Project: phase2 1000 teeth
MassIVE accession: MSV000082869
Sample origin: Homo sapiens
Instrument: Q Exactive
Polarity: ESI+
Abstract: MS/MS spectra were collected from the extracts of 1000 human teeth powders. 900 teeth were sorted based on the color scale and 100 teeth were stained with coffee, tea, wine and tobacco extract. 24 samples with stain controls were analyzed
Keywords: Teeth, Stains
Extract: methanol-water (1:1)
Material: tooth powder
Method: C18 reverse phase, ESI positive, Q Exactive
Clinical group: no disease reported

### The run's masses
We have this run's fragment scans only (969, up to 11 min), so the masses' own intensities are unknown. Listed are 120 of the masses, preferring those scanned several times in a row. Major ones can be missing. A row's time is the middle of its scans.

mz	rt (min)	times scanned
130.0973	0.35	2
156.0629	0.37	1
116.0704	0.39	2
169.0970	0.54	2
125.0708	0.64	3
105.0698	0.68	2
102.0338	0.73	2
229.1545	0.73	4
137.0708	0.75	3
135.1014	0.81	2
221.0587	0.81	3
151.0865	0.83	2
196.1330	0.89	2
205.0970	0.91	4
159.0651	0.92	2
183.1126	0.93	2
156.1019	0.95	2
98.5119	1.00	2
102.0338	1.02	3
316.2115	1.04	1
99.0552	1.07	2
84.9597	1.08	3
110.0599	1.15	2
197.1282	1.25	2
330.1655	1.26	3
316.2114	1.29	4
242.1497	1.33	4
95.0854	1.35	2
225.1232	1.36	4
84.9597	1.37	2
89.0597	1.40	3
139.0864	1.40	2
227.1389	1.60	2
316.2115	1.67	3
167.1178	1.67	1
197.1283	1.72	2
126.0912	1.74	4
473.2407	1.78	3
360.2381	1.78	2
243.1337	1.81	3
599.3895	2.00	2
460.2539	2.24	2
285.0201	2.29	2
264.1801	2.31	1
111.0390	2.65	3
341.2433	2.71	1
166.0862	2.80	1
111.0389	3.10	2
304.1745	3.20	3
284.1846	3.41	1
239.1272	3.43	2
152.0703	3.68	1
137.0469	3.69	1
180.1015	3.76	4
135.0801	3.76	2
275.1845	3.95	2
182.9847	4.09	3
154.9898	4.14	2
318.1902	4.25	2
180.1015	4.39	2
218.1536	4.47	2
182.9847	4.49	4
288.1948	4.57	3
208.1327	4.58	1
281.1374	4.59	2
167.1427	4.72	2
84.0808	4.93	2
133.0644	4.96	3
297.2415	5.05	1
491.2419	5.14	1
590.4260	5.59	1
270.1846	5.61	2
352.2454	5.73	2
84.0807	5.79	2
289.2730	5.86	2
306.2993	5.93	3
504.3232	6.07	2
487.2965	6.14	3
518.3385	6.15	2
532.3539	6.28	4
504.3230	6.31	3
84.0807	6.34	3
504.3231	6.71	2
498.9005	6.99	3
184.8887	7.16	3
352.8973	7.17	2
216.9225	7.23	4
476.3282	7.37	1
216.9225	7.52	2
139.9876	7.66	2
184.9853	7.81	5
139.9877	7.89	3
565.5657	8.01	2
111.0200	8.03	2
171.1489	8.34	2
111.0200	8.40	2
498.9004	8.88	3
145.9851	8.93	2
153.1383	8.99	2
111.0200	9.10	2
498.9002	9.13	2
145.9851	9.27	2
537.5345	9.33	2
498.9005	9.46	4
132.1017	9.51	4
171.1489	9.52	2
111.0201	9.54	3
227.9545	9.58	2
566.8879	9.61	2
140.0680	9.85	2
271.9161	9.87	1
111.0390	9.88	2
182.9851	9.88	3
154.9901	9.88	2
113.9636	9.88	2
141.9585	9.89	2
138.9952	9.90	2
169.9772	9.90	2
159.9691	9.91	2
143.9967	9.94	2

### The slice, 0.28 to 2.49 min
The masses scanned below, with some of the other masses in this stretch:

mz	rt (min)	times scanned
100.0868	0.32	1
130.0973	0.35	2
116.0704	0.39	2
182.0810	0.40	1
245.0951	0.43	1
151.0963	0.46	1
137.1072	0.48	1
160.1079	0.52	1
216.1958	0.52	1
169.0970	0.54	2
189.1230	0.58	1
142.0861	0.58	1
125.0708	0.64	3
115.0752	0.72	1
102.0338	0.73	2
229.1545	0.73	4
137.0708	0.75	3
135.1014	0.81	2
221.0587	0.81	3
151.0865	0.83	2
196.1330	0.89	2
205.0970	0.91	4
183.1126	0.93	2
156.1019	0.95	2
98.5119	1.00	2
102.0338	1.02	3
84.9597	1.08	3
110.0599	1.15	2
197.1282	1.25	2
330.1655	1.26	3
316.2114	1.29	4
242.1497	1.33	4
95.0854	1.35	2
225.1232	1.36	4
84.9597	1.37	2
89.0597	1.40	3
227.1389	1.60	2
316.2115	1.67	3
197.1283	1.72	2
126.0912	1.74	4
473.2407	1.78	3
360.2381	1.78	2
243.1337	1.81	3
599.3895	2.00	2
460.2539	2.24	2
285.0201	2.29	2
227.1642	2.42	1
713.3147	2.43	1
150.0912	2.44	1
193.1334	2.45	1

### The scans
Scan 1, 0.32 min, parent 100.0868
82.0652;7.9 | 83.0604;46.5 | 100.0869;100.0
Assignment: Ion C4H10N3+, likely [M+H]+ of C4H9N3; structure open. (p = 0.92).
Peak formulas, by exact mass: 83.0604 = C4H7N2+; 100.0869 = C4H10N3+ precursor

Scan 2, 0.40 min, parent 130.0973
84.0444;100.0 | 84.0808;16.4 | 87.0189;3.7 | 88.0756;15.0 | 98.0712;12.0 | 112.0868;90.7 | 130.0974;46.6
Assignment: Ion formula C5H12N3O+; adduct and structure open. (p = 1.00).
Possible structures for C5H11N3O [M+H]+ (probability): 2-hydroxypyrrolidine-1-carboximidamide, N=C(N)N1CCCC1O: 6%; 4-guanidinobutanal, N=C(N)NCCCC=O: 5%; not listed: 89%
Peak formulas, by exact mass: 84.0444 = C4H6NO+; 88.0756 = C4H10NO+; 98.0712 = C4H8N3+; 112.0868 = C5H10N3+; 130.0974 = C5H12N3O+ precursor

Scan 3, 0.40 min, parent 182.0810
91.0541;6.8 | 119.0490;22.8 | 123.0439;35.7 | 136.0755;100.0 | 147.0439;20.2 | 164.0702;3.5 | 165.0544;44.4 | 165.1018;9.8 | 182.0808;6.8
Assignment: Tyrosine, C9H11NO3, [M+H]+, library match (level 2). SMILES NC(Cc1ccc(O)cc1)C(=O)O A positional isomer or stereoisomer could give the same spectrum.
Peak formulas, by exact mass: 91.0541 = C7H7+; 119.0490 = C8H7O+; 123.0439 = C7H7O2+; 136.0755 = C8H10NO+; 147.0439 = C9H7O2+; 165.0544 = C9H9O3+; 182.0808 = C9H12NO3+ precursor

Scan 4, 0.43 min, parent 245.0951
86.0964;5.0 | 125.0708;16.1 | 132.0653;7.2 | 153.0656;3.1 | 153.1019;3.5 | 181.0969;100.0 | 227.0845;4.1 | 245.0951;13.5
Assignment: Ion C10H17N2O3S+, likely [M+H]+ of C10H16N2O3S; structure open. (p = 0.99). Class: Carboxylic acids and derivatives.
Possible structures for C10H16N2O3S [M+H]+ (probability): Cyclo(L-Pro-OMet), C[S+]([O-])CCC1NC(=O)C2CCCN2C1=O: 50%; not listed: 50%
Peak formulas, by exact mass: 86.0964 = C5H12N+; 125.0708 = C6H9N2O+; 132.0653 = C5H10NO3+; 181.0969 = C9H13N2O2+; 227.0845 = C10H15N2O2S+; 245.0951 = C10H17N2O3S+ precursor

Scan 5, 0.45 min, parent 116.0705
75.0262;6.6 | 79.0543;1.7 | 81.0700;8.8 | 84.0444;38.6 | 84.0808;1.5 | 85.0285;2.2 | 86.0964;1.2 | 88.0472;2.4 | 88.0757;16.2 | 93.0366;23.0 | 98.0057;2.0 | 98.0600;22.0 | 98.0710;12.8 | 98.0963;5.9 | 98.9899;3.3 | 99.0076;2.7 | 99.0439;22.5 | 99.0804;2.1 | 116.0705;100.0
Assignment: Ion formula C5H10NO2+; adduct and structure open. Possibly formed in the source. (p = 1.00).
Peak formulas, by exact mass: 84.0444 = C4H6NO+; 85.0285 = C4H5O2+; 88.0757 = C4H10NO+; 98.0600 = C5H8NO+; 99.0439 = C5H7O2+; 116.0705 = C5H10NO2+ precursor

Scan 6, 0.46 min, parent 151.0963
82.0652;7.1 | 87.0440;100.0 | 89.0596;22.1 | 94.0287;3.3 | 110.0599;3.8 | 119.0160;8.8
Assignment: Ion formula C6H15O4+; adduct and structure open. (p = 1.00).
Peak formulas, by exact mass: 87.0440 = C4H7O2+; 89.0596 = C4H9O2+

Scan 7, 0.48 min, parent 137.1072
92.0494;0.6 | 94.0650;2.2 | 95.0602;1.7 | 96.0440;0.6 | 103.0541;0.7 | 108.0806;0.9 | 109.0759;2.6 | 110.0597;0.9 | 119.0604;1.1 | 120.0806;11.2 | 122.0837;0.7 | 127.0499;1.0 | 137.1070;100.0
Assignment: Ion formula C8H13N2+; adduct and structure open. (p = 1.00).
Peak formulas, by exact mass: 92.0494 = C6H6N+; 94.0650 = C6H8N+; 95.0602 = C5H7N2+; 108.0806 = C7H10N+; 109.0759 = C6H9N2+; 120.0806 = C8H10N+; 137.1070 = C8H13N2+ precursor

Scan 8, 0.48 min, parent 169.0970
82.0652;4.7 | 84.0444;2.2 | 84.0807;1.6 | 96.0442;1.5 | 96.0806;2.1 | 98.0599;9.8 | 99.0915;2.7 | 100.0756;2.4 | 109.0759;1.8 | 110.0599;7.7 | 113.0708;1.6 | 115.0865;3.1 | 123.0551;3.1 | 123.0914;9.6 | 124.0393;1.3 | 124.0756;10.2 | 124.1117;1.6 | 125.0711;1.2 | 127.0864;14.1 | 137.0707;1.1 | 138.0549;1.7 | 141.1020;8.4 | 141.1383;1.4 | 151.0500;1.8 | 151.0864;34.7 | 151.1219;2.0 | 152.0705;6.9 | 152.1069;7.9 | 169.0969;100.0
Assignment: Ion formula C8H13N2O2+; adduct and structure open. (p = 1.00).
Peak formulas, by exact mass: 82.0652 = C5H8N+; 84.0444 = C4H6NO+; 84.0807 = C5H10N+; 96.0442 = C5H6NO+; 96.0806 = C6H10N+; 98.0599 = C5H8NO+; 99.0915 = C5H11N2+; 100.0756 = C5H10NO+; 109.0759 = C6H9N2+; 110.0599 = C6H8NO+; 113.0708 = C5H9N2O+; 115.0865 = C5H11N2O+; 123.0551 = C6H7N2O+; 123.0914 = C7H11N2+; 124.0756 = C7H10NO+; 127.0864 = C6H11N2O+; 138.0549 = C7H8NO2+; 141.1020 = C7H13N2O+; 151.0864 = C8H11N2O+; 152.0705 = C8H10NO2+; 169.0969 = C8H13N2O2+ precursor

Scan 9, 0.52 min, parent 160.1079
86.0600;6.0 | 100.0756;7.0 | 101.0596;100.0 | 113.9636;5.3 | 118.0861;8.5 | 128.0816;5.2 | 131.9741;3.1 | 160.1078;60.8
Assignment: Ion C6H14N3O2+, likely [M+H]+ of C6H13N3O2; structure open. (p = 1.00).
Possible structures for C6H13N3O2 [M+H]+ (probability): Guanidinobutyric acid methyl ester, COC(=O)CCCNC(=N)N: 38%; delta-guanidinovaleric acid, N=C(N)NCCCCC(=O)O: 7%; not listed: 55%
Peak formulas, by exact mass: 86.0600 = C4H8NO+; 100.0756 = C5H10NO+; 101.0596 = C5H9O2+; 118.0861 = C5H12NO2+; 128.0816 = C5H10N3O+; 160.1078 = C6H14N3O2+ precursor

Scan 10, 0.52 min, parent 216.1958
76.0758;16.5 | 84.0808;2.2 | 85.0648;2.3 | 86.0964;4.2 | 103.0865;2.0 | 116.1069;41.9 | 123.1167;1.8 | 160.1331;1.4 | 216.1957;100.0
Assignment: Ion C12H26NO2+, likely [M+H]+ of C12H25NO2; structure open. (p = 0.98).
Peak formulas, by exact mass: 76.0758 = C3H10NO+; 84.0808 = C5H10N+; 85.0648 = C5H9O+; 86.0964 = C5H12N+; 116.1069 = C6H14NO+; 123.1167 = C9H15+; 216.1957 = C12H26NO2+ precursor

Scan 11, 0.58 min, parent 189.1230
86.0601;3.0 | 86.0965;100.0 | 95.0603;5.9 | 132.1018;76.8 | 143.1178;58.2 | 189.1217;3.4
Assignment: Ion C8H17N2O3+, likely [M+H]+ of C8H16N2O3; structure open. (p = 0.98). Class: Carboxylic acids and derivatives.
Possible structures for C8H16N2O3 [M+H]+ (probability): Gly-Ile, CCC(C)C(NC(=O)CN)C(=O)O: 16%; Gly-Leu, CC(C)CC(NC(=O)CN)C(=O)O: 12%; not listed: 72%
Peak formulas, by exact mass: 86.0965 = C5H12N+; 95.0603 = C5H7N2+; 132.1018 = C6H14NO2+; 143.1178 = C7H15N2O+; 189.1217 = C8H17N2O3+ precursor

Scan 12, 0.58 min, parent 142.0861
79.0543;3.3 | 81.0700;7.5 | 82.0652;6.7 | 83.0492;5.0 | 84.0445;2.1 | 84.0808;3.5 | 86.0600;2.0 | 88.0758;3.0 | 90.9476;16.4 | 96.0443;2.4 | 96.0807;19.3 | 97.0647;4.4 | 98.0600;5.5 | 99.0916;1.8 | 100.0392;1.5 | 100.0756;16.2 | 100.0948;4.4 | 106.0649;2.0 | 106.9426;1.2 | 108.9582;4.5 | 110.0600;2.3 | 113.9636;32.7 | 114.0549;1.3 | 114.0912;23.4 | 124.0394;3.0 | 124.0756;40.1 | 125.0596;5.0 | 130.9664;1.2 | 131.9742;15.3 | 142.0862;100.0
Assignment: Ion formula C7H12NO2+; adduct and structure open. (p = 0.98).
Peak formulas, by exact mass: 79.0543 = C6H7+; 81.0700 = C6H9+; 82.0652 = C5H8N+; 83.0492 = C5H7O+; 84.0445 = C4H6NO+; 84.0808 = C5H10N+; 86.0600 = C4H8NO+; 88.0758 = C4H10NO+; 96.0443 = C5H6NO+; 96.0807 = C6H10N+; 97.0647 = C6H9O+; 98.0600 = C5H8NO+; 100.0756 = C5H10NO+; 106.0649 = C7H8N+; 110.0600 = C6H8NO+; 114.0912 = C6H12NO+; 124.0756 = C7H10NO+; 125.0596 = C7H9O2+; 142.0862 = C7H12NO2+ precursor

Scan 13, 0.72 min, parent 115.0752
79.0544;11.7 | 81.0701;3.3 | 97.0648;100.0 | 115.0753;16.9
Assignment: Ion C6H11O2+, likely [M+H]+ of C6H10O2; structure open. (p = 0.95).
Possible structures for C6H10O2 [M+H]+ (probability): 3-hexenoic acid, CCC=CCC(=O)O: 19%; 5-Hexanolide, CC1CCCC(=O)O1: 6%; Hexane-2,5-dione, CC(=O)CCC(C)=O: 6%; 4-Methyl-2-pentenoic acid, CC(C)C=CC(=O)O: 5%; Cyclopentanecarboxylic acid, O=C(O)C1CCCC1: 4%; not listed: 60%
Peak formulas, by exact mass: 79.0544 = C6H7+; 97.0648 = C6H9O+; 115.0753 = C6H11O2+ precursor

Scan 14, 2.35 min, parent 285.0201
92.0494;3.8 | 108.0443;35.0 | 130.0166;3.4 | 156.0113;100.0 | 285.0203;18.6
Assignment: [M+H]+, C10H9ClN4O2S, Nc1ccc(S(=O)(=O)Nc2ccc(Cl)nn2)cc1, Sulfachloropyridazine [level 2].
Peak formulas, by exact mass: 92.0494 = C6H6N+ (piece *c1ccc(N)cc1); 108.0443 = C6H6NO+; 130.0166 = C4H5ClN3+ (piece *Nc1ccc(Cl)nn1); 156.0113 = C6H6NO2S+ (piece *S(=O)(=O)c1ccc(N)cc1); 285.0203 = C10H10ClN4O2S+ precursor

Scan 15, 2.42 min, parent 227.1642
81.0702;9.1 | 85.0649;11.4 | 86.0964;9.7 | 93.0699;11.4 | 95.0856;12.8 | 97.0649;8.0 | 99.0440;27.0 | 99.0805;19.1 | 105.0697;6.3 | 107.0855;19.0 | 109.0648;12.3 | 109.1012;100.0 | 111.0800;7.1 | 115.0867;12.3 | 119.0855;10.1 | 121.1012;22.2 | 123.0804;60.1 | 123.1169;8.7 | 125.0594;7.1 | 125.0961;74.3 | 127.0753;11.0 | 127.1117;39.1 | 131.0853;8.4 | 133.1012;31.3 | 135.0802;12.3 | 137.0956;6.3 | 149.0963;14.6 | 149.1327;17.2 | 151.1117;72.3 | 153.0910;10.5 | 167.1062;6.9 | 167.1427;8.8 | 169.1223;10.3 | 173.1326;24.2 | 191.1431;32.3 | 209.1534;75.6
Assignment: Ion C13H23O3+, likely [M+H]+ of C13H22O3; structure open. (p = 0.89).
Possible structures for C13H22O3 [M+H]+ (probability): 6,6-dimethyl-2,5,10-undecanetrione, CC(=O)CCCC(C)(C)C(=O)CCC(C)=O: 19%; not listed: 81%
Peak formulas, by exact mass: 81.0702 = C6H9+; 85.0649 = C5H9O+; 93.0699 = C7H9+; 95.0856 = C7H11+; 97.0649 = C6H9O+; 99.0440 = C5H7O2+; 99.0805 = C6H11O+; 105.0697 = C8H9+; 107.0855 = C8H11+; 109.0648 = C7H9O+; 109.1012 = C8H13+; 111.0800 = C7H11O+; 119.0855 = C9H11+; 121.1012 = C9H13+; 123.0804 = C8H11O+; 123.1169 = C9H15+; 125.0594 = C7H9O2+; 125.0961 = C8H13O+; 127.0753 = C7H11O2+; 127.1117 = C8H15O+; 131.0853 = C10H11+; 133.1012 = C10H13+; 137.0956 = C9H13O+; 149.0963 = C10H13O+; 149.1327 = C11H17+; 151.1117 = C10H15O+; 153.0910 = C9H13O2+; 167.1062 = C10H15O2+; 167.1427 = C11H19O+; 169.1223 = C10H17O2+; 173.1326 = C13H17+; 191.1431 = C13H19O+; 209.1534 = C13H21O2+

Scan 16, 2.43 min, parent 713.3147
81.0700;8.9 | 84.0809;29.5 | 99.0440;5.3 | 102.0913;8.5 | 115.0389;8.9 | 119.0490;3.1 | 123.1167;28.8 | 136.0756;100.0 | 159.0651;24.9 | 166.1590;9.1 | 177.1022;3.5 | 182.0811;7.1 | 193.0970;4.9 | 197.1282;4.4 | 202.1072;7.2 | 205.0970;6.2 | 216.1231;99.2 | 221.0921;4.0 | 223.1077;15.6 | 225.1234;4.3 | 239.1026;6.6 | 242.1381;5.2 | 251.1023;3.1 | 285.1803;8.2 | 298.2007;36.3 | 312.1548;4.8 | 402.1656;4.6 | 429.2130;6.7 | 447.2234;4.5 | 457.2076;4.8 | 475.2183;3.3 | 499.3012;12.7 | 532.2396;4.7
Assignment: Ion C34H45N6O11+, likely [M+H]+ of C34H44N6O11; structure open. (p = 0.90). Class: Polypeptides.
Possible structures for C34H44N6O11 [M+H]+ (probability): CC(C)CC(NC(=O)C1CCC(=O)N1)C(=O)NC(CO)C(=O)NC(Cc1ccc(O)cc1)C(=O)NCC(=O)NC(Cc1ccc(O)cc1)C(=O)O (in silico): 14%; CCC(C)C(NC(=O)C1CCC(=O)N1)C(=O)NC(CO)C(=O)NC(Cc1ccc(O)cc1)C(=O)NCC(=O)NC(Cc1ccc(O)cc1)C(=O)O (in silico): 4%; not listed: 82%
Peak formulas, by exact mass: 81.0700 = C6H9+; 84.0809 = C5H10N+; 99.0440 = C5H7O2+; 102.0913 = C5H12NO+; 115.0389 = C5H7O3+; 123.1167 = C9H15+; 136.0756 = C8H10NO+; 159.0651 = C7H11O4+; 166.1590 = C11H20N+; 182.0811 = C9H12NO3+; 193.0970 = C10H13N2O2+; 197.1282 = C10H17N2O2+; 202.1072 = C9H16NO4+; 205.0970 = C11H13N2O2+; 223.1077 = C11H15N2O3+; 225.1234 = C11H17N2O3+; 242.1381 = C12H20NO4+; 312.1548 = C14H22N3O5+; 402.1656 = C20H24N3O6+; 532.2396 = C25H34N5O8+

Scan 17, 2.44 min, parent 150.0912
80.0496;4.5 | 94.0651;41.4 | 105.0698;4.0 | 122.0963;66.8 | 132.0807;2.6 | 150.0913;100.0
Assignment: Ion formula C9H12NO+; adduct and structure open. (p = 1.00).
Possible structures for C9H11NO [M+H]+ (probability): 4,5,6,7-tetrahydro-2H-isoindole-1-carbaldehyde, O=Cc1[nH]cc2c1CCCC2: 7%; 4,5,6,7-tetrahydro-1H-indole-3-carbaldehyde, O=Cc1c[nH]c2c1CCCC2: 5%; not listed: 88%
Peak formulas, by exact mass: 80.0496 = C5H6N+; 94.0651 = C6H8N+; 105.0698 = C8H9+; 122.0963 = C8H12N+; 150.0913 = C9H12NO+ precursor

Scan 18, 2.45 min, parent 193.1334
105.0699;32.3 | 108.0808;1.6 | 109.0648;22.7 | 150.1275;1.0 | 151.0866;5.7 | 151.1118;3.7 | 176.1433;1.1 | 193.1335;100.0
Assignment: Ion C11H17N2O+, likely [M+H]+ of C11H16N2O; structure open. (p = 0.97).
Peak formulas, by exact mass: 105.0699 = C8H9+; 108.0808 = C7H10N+; 109.0648 = C7H9O+; 151.0866 = C8H11N2O+; 151.1118 = C10H15O+; 193.1335 = C11H17N2O+ precursor

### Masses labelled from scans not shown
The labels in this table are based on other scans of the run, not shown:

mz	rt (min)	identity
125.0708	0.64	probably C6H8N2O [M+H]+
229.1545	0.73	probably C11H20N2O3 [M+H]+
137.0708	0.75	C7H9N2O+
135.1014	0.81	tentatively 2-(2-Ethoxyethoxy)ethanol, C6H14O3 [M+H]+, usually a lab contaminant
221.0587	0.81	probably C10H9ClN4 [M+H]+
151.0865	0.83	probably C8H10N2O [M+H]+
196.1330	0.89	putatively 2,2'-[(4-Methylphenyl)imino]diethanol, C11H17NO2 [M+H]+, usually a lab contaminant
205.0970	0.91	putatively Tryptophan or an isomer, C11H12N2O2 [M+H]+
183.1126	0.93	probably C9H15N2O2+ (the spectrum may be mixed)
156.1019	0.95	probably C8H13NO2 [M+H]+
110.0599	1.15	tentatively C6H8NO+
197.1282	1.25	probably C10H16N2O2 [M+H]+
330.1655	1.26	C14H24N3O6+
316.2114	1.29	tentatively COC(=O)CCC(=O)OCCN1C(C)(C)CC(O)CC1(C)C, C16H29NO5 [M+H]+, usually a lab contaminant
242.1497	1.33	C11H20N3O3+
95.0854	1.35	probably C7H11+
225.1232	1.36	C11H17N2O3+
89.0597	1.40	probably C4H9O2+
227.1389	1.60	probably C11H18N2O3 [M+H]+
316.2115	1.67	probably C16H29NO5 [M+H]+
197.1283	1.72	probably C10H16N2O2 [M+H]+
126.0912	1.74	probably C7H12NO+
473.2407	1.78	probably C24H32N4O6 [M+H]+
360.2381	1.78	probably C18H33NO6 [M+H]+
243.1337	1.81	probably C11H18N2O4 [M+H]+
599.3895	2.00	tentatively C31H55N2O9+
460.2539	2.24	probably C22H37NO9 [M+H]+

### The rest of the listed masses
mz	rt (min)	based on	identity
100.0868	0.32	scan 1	probably C4H9N3 [M+H]+
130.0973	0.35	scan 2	C5H12N3O+
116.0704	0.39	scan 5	C5H10NO2+
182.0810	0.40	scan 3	putatively Tyrosine, C9H11NO3 [M+H]+
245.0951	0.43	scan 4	probably C10H16N2O3S [M+H]+
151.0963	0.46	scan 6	C6H15O4+
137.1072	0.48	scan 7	C8H13N2+
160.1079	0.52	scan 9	probably C6H13N3O2 [M+H]+
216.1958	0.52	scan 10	probably C12H25NO2 [M+H]+
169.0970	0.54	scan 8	C8H13N2O2+
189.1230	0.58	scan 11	probably C8H16N2O3 [M+H]+
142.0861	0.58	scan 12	C7H12NO2+
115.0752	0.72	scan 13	probably C6H10O2 [M+H]+
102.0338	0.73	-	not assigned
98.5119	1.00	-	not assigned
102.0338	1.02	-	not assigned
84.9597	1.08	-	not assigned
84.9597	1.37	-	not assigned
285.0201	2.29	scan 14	putatively Sulfachloropyridazine, C10H9ClN4O2S [M+H]+, often an added standard
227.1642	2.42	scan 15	probably C13H22O3 [M+H]+
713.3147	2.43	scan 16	probably C34H44N6O11 [M+H]+
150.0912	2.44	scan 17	C9H12NO+
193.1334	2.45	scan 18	probably C11H16N2O [M+H]+